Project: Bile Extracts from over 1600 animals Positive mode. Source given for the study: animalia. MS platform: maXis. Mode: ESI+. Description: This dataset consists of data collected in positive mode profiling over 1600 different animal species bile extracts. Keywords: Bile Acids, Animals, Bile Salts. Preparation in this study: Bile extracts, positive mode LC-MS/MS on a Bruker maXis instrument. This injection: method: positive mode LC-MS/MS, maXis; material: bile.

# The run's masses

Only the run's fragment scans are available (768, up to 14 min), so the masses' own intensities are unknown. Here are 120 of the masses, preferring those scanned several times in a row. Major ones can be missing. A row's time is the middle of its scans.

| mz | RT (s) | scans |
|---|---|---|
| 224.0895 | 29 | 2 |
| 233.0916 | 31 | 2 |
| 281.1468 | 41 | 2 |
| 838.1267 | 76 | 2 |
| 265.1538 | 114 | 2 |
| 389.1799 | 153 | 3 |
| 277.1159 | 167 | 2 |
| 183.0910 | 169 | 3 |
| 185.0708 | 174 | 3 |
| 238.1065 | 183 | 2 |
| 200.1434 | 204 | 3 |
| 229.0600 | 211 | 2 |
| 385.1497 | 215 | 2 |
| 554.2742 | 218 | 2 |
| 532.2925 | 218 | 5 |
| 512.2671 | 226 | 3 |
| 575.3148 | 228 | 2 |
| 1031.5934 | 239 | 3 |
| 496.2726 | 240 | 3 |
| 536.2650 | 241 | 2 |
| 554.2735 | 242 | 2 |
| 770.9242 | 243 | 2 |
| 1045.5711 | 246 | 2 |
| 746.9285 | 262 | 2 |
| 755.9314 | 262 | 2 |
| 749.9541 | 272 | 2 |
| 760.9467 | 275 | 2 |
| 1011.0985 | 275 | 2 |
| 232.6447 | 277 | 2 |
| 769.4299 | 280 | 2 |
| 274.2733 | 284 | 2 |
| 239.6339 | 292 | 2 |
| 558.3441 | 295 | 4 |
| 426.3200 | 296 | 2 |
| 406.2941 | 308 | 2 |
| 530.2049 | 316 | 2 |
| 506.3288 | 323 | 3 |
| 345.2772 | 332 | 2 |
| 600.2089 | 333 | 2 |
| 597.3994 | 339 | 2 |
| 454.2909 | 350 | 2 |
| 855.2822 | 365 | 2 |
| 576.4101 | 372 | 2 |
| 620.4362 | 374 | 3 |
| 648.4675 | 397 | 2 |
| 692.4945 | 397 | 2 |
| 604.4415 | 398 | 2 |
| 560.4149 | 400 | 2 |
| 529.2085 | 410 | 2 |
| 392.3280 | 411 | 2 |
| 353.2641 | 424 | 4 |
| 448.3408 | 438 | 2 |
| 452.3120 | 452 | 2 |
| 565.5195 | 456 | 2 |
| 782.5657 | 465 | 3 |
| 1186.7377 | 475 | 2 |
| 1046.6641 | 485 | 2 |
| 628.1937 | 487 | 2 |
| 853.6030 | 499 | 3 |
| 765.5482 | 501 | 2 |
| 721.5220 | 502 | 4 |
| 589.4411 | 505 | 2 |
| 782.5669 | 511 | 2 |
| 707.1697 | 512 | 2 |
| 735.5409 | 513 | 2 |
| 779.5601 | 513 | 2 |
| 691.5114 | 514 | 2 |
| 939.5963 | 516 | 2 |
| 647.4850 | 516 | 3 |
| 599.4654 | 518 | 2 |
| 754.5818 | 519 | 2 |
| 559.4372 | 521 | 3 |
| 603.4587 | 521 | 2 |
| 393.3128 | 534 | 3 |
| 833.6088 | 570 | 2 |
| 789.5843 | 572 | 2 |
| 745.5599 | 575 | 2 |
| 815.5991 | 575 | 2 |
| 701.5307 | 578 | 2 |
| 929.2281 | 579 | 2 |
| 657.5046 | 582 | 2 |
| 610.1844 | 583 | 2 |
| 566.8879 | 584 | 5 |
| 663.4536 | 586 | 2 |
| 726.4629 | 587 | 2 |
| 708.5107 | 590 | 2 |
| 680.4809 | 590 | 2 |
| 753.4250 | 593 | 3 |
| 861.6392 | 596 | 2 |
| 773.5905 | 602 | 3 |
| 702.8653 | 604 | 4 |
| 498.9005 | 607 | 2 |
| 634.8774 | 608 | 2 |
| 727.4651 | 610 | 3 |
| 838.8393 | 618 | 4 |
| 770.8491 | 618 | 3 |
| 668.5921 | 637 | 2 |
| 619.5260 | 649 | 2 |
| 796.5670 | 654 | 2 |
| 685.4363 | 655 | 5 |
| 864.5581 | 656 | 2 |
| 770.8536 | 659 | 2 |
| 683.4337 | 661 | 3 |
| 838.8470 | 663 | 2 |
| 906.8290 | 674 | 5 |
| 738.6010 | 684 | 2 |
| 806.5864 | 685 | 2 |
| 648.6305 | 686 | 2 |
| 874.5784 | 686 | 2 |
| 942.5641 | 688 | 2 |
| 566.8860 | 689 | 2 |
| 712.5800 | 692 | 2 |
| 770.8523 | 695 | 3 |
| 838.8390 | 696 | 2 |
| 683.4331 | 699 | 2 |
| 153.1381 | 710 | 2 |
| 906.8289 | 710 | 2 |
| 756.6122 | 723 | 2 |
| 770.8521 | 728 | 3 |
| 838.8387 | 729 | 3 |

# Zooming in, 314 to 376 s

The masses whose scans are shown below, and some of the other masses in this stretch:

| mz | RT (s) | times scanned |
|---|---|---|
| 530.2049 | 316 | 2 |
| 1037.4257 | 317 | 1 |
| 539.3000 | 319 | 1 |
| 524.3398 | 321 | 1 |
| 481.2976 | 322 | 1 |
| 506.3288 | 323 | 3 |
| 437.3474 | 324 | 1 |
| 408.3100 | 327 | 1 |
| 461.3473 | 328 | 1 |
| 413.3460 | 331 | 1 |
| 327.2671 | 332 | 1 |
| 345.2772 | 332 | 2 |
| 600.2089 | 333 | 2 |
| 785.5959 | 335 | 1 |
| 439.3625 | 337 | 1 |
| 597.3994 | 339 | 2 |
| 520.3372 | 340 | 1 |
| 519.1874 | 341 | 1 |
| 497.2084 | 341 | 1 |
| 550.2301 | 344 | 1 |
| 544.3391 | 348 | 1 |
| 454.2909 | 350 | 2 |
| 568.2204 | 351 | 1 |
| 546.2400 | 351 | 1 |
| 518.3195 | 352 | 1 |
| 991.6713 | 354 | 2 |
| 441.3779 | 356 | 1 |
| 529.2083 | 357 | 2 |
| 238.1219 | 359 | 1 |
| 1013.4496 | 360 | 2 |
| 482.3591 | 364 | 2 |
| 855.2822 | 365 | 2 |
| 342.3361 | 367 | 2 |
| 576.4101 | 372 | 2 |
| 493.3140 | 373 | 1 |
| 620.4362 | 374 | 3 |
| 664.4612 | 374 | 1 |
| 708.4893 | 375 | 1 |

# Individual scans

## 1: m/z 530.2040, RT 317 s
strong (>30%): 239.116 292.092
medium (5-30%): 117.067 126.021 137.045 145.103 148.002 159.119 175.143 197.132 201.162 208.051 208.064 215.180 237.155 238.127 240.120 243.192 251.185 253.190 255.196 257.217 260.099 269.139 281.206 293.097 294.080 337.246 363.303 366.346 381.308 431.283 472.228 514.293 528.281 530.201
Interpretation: Likely formula C31H29N3O4 ([M+Na]+, ion C31H29N3NaO4+). A better scan would help confirm this.
Structure candidates for C31H29N3O4 [M+Na]+, most likely first:
0.29 O=C(NC(COC(=O)C(Cc1ccccc1)NC(=O)c1cccnc1)Cc1ccccc1)c1ccccc1
0.18 O=C(NC(COC(=O)C(Cc1ccccc1)NC(=O)c1ccncc1)Cc1ccccc1)c1ccccc1
0.53 something else
Annotated peaks:
197.132 = C15H17+
260.099 = C11H15N3NaO3+
292.092 = C16H15NNaO3+
530.201 = C31H29N3NaO4+ precursor

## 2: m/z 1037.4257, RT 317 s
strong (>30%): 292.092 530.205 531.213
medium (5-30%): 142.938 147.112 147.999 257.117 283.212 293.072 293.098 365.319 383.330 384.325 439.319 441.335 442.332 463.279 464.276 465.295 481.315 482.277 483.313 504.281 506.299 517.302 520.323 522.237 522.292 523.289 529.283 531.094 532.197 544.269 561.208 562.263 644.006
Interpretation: Appears at about the same time as scan 1, and the two masses fit one molecule, C31H29N3O4, as [M+Na]+ there and [2M+Na]+ here. That would make the ion C62H58N6NaO8+.

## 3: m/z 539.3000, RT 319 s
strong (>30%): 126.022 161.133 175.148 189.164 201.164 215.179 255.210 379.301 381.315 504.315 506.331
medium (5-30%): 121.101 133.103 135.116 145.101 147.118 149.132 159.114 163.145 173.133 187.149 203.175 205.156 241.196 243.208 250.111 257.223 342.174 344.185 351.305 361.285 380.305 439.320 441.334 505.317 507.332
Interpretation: Ion formula probably C27H48NaO7S+. A better scan would help confirm this.
Annotated peaks:
121.101 = C9H13+
133.103 = C7H17S+
135.116 = C10H15+
145.101 = C11H13+
149.132 = C11H17+
161.133 = C12H17+
173.133 = C10H21S+
175.148 = C13H19+
189.164 = C14H21+
201.164 = C15H21+
215.179 = C16H23+
441.334 = C27H46NaO3+ loss of H2O4S

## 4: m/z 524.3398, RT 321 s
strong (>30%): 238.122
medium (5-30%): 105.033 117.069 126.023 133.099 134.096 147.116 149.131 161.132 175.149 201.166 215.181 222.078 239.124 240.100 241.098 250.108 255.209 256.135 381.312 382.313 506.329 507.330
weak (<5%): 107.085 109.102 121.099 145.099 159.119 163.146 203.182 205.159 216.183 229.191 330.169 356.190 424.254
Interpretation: Ion formula probably C29H50NO5S+.
Annotated peaks:
105.033 = C7H5O+
107.085 = C8H11+
117.069 = C9H9+
134.096 = C9H12N+
147.116 = C11H15+
149.131 = C11H17+
159.119 = C9H19S+
161.132 = C12H17+
163.146 = C12H19+
175.149 = C13H19+
201.166 = C12H25S+
203.182 = C12H27S+
215.181 = C13H27S+
222.078 = C8H16NO4S+
238.122 = C16H16NO+
240.100 = C15H14NO2+
241.098 = C19H13+
255.209 = C19H27+
256.135 = C13H22NO2S+
381.312 = C27H41O+
382.313 = C23H44NOS+
506.329 = C29H48NO4S+ loss of H2O

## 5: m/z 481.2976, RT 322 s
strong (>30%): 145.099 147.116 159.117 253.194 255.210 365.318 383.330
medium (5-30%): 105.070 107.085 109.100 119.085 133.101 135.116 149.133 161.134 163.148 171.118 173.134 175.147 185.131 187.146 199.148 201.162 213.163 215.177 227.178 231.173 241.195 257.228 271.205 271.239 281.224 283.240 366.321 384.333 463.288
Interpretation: Likely formula C27H48O7S ([M+H-2H2O]+, ion C27H45O5S+).
Annotated peaks:
105.070 = C8H9+
107.085 = C8H11+
109.100 = C8H13+
119.085 = C9H11+
133.101 = C10H13+
135.116 = C10H15+
145.099 = C11H13+
147.116 = C11H15+
159.117 = C12H15+
161.134 = C9H21S+
163.148 = C12H19+
171.118 = C10H19S+
173.134 = C10H21S+
175.147 = C13H19+
185.131 = C14H17+
187.146 = C14H19+
199.148 = C15H19+
201.162 = C15H21+
213.163 = C16H21+
215.177 = C16H23+
227.178 = C17H23+
231.173 = C16H23O+
253.194 = C19H25+
255.210 = C19H27+
271.239 = C20H31+
281.224 = C21H29+
283.240 = C21H31+
383.330 = C27H43O+ loss of H2O4S
463.288 = C27H43O4S+ loss of H2O

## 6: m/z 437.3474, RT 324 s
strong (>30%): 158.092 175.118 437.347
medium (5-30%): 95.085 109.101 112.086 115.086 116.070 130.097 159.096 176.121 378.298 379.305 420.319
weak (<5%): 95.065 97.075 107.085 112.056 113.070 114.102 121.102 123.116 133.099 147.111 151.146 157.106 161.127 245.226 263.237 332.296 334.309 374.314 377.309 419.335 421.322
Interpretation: Probably FA 18:2 amide of arginine, C24H44N4O3, as [M+H]+.
Annotated peaks:
95.085 = C7H11+
109.101 = C8H13+
112.086 = C5H10N3+
114.102 = C5H12N3+
115.086 = C5H11N2O+
116.070 = C5H10NO2+
130.097 = C5H12N3O+
158.092 = C6H12N3O2+
175.118 = C6H15N4O2+
263.237 = C18H31O+
334.309 = C22H40NO+
378.298 = C23H40NO3+ loss of CH5N3
379.305 = C21H39N4O2+ loss of C3H6O
420.319 = C24H42N3O3+ loss of NH3
437.347 = C24H45N4O3+ precursor

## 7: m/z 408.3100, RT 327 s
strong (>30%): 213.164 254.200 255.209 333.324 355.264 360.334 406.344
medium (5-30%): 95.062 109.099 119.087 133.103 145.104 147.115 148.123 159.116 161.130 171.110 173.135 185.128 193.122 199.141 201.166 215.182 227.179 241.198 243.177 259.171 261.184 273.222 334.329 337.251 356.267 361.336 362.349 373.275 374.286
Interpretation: Ion formula C24H42NO4+; adduct and structure open. A better scan would help confirm this. Some main peaks are unassigned, so the spectrum may be mixed.

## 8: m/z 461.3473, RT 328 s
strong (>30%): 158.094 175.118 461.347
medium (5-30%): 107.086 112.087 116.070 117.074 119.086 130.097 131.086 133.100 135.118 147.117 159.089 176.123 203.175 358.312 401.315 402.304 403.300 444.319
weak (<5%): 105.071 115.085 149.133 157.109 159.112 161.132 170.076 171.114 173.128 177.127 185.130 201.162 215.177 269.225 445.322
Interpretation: Tentative: FA 20:4 amide of arginine (C26H44N4O3, [M+H]+). Double-bond position and branching are not determined.
Annotated peaks:
105.071 = C8H9+
107.086 = C8H11+
115.085 = C5H11N2O+
116.070 = C5H10NO2+
119.086 = C9H11+
130.097 = C5H12N3O+
133.100 = C10H13+
135.118 = C10H15+
147.117 = C11H15+
159.089 = C10H11N2+
159.112 = C7H15N2O2+
161.132 = C12H17+
171.114 = C13H15+
175.118 = C6H15N4O2+
203.175 = C10H23N2O2+
269.225 = C20H29+
358.312 = C24H40NO+
401.315 = C25H41N2O2+ loss of CH4N2O
444.319 = C26H42N3O3+ loss of NH3
461.347 = C26H45N4O3+ precursor

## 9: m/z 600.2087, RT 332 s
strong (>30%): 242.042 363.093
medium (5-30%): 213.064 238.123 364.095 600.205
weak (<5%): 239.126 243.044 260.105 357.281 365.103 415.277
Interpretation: Likely formula C34H31N3O6 ([M+Na]+, ion C34H31N3NaO6+). Another ion of the same compound would help confirm this.
Annotated peaks:
238.123 = C16H16NO+
600.205 = C34H31N3NaO6+ precursor

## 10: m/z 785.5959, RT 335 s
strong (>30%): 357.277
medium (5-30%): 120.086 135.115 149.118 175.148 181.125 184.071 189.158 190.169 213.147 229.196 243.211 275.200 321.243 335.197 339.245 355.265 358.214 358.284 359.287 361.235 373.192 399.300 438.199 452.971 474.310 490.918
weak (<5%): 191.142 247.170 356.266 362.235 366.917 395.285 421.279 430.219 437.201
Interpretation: Ion formula probably C48H81O8+.
Annotated peaks:
149.118 = C7H17O3+
175.148 = C13H19+
191.142 = C13H19O+
213.147 = C12H21O3+
243.211 = C18H27+
247.170 = C16H23O2+
275.200 = C18H27O2+
321.243 = C20H33O3+
335.197 = C23H27O2+
357.277 = C24H37O2+
361.235 = C22H33O4+
373.192 = C29H25+
399.300 = C30H39+
421.279 = C21H41O8+

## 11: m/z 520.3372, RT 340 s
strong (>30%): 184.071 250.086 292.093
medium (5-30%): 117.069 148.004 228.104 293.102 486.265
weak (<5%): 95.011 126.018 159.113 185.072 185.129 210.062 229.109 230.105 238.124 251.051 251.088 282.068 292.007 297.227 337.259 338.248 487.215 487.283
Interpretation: Ion formula probably C26H51NO7P+.
Annotated peaks:
117.069 = C9H9+
184.071 = C5H15NO4P+
292.093 = C11H19NO6P+

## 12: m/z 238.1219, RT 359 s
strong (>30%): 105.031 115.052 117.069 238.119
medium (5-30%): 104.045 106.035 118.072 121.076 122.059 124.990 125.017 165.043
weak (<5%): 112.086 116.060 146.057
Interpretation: [M+H]+ of C16H15NO; best candidate, uncertain: N-(2,3-dihydro-1H-inden-2-yl)benzamide, O=C(NC1Cc2ccccc2C1)c1ccccc1.
Structure candidates for C16H15NO [M+H]+, most likely first:
0.64 N-(2,3-dihydro-1H-inden-2-yl)benzamide, O=C(NC1Cc2ccccc2C1)c1ccccc1
0.36 something else
Annotated peaks:
105.031 = C7H5O+
115.052 = C9H7+
117.069 = C9H9+
122.059 = C7H8NO+
238.119 = C16H16NO+ precursor

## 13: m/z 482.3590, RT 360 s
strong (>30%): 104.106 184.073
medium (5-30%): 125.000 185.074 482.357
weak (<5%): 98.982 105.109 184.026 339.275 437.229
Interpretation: Probably LPC O-16:0, C24H52NO6P, as [M+H]+.
Annotated peaks:
104.106 = C5H14NO+
125.000 = C2H6O4P+
184.073 = C5H15NO4P+
482.357 = C24H53NO6P+ precursor

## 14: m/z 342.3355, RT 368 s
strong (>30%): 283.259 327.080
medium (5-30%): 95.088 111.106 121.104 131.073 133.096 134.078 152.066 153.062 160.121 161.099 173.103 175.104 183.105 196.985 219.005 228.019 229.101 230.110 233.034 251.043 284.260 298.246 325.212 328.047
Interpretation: Ion formula probably C21H44NO2+.

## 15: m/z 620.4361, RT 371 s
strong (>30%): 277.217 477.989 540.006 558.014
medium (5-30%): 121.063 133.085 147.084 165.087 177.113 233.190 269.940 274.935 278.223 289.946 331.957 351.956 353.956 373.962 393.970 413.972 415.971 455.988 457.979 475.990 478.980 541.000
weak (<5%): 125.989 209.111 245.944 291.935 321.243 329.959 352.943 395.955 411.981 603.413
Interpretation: Ion formula C32H62NO10+; adduct and structure open. A better scan would help confirm this. Some main peaks are unassigned, so the spectrum may be mixed.

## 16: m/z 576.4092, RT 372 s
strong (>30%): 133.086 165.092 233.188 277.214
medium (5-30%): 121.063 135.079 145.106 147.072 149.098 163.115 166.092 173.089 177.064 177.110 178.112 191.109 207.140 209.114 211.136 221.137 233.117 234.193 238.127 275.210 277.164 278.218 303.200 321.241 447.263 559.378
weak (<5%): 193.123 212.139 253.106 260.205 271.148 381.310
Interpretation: [M+NH4]+ of C30H54O9; best candidate, uncertain: Anapoe-X-114, CC(C)(C)CC(C)(C)c1ccc(OCCOCCOCCOCCOCCOCCOCCOCCO)cc1.
Structure candidates for C30H54O9 [M+NH4]+, most likely first:
0.56 Anapoe-X-114, CC(C)(C)CC(C)(C)c1ccc(OCCOCCOCCOCCOCCOCCOCCOCCO)cc1
0.44 something else
Annotated peaks:
121.063 = C8H9O+
133.086 = C6H13O3+
135.079 = C9H11O+
177.110 = C8H17O4+
193.123 = C12H17O2+
221.137 = C10H21O5+
233.117 = C14H17O3+
233.188 = C16H25O+
238.127 = C9H20NO6+
253.106 = C13H17O5+
271.148 = C21H19+
277.164 = C13H25O6+
277.214 = C18H29O2+
381.310 = C27H41O+
559.378 = C30H55O9+ loss of NH3

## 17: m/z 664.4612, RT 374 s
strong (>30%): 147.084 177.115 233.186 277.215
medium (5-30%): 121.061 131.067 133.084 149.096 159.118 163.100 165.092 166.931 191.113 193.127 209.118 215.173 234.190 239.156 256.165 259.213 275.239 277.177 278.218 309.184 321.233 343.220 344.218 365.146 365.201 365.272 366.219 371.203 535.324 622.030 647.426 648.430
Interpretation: Ion formula C34H66NO11+; adduct and structure open. A better scan would help confirm this.

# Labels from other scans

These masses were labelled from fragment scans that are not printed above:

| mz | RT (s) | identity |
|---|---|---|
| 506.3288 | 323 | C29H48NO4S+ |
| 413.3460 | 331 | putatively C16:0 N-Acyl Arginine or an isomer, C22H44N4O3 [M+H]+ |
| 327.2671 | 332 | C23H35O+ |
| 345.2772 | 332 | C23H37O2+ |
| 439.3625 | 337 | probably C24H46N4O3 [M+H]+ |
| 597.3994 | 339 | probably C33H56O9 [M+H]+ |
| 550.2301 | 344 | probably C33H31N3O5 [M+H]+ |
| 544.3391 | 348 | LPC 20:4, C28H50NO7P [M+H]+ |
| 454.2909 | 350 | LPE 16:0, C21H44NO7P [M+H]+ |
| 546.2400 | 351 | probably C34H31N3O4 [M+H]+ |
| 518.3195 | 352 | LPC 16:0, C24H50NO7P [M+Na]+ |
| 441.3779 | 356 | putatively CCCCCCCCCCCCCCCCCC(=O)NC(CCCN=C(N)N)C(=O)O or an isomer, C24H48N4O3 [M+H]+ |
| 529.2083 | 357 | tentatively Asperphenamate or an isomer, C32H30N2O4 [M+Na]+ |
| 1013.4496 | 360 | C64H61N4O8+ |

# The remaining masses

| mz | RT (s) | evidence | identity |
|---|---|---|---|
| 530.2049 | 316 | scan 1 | probably C31H29N3O4 [M+Na]+ |
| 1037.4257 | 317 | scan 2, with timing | probably [2M+Na]+ of the molecule that gives 530.2049 (C31H29N3O4) |
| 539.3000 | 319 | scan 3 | tentatively C27H48NaO7S+ |
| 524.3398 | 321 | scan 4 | tentatively C29H50NO5S+ |
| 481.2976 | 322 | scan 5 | probably C27H48O7S [M+H-2H2O]+ |
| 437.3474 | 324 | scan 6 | likely FA 18:2 amide of arginine, C24H44N4O3 [M+H]+ |
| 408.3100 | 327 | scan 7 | probably C24H42NO4+ (the spectrum may be mixed) |
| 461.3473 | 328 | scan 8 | tentatively FA 20:4 amide of arginine or an isomer, C26H44N4O3 [M+H]+ |
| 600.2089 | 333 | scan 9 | probably C34H31N3O6 [M+Na]+ |
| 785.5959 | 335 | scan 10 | tentatively C48H81O8+ |
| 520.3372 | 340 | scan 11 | tentatively C26H51NO7P+ |
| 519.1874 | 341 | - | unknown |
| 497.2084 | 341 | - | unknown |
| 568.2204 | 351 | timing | probably [M+Na]+ of the molecule that gives 546.2400 (C34H31N3O4) |
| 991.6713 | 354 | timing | probably [2M+H]+ of the molecule that gives 518.3195 (LPC 16:0) |
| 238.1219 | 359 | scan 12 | tentatively N-(2,3-dihydro-1H-inden-2-yl)benzamide, C16H15NO [M+H]+ |
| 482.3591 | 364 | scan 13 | likely LPC O-16:0, C24H52NO6P [M+H]+ |
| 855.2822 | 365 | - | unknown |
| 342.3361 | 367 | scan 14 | tentatively C21H44NO2+ |
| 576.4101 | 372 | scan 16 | tentatively Anapoe-X-114, C30H54O9 [M+NH4]+, usually a lab contaminant |
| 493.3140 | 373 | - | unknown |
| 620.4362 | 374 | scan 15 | probably C32H62NO10+ (the spectrum may be mixed) |
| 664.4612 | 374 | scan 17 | probably C34H66NO11+ |
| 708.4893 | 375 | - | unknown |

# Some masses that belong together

- At 316 s, 2 masses probably come from one molecule, C31H29N3O4: 530.2049 [M+Na]+ and 1037.4257 [2M+Na]+.
- At 351 s, 2 masses probably come from one molecule, C34H31N3O4: 546.2400 [M+H]+ and 568.2204 [M+Na]+.
- At 352 s, 2 masses probably come from one molecule, LPC 16:0 (C24H50NO7P): 518.3195 [M+Na]+ and 991.6713 [2M+H]+.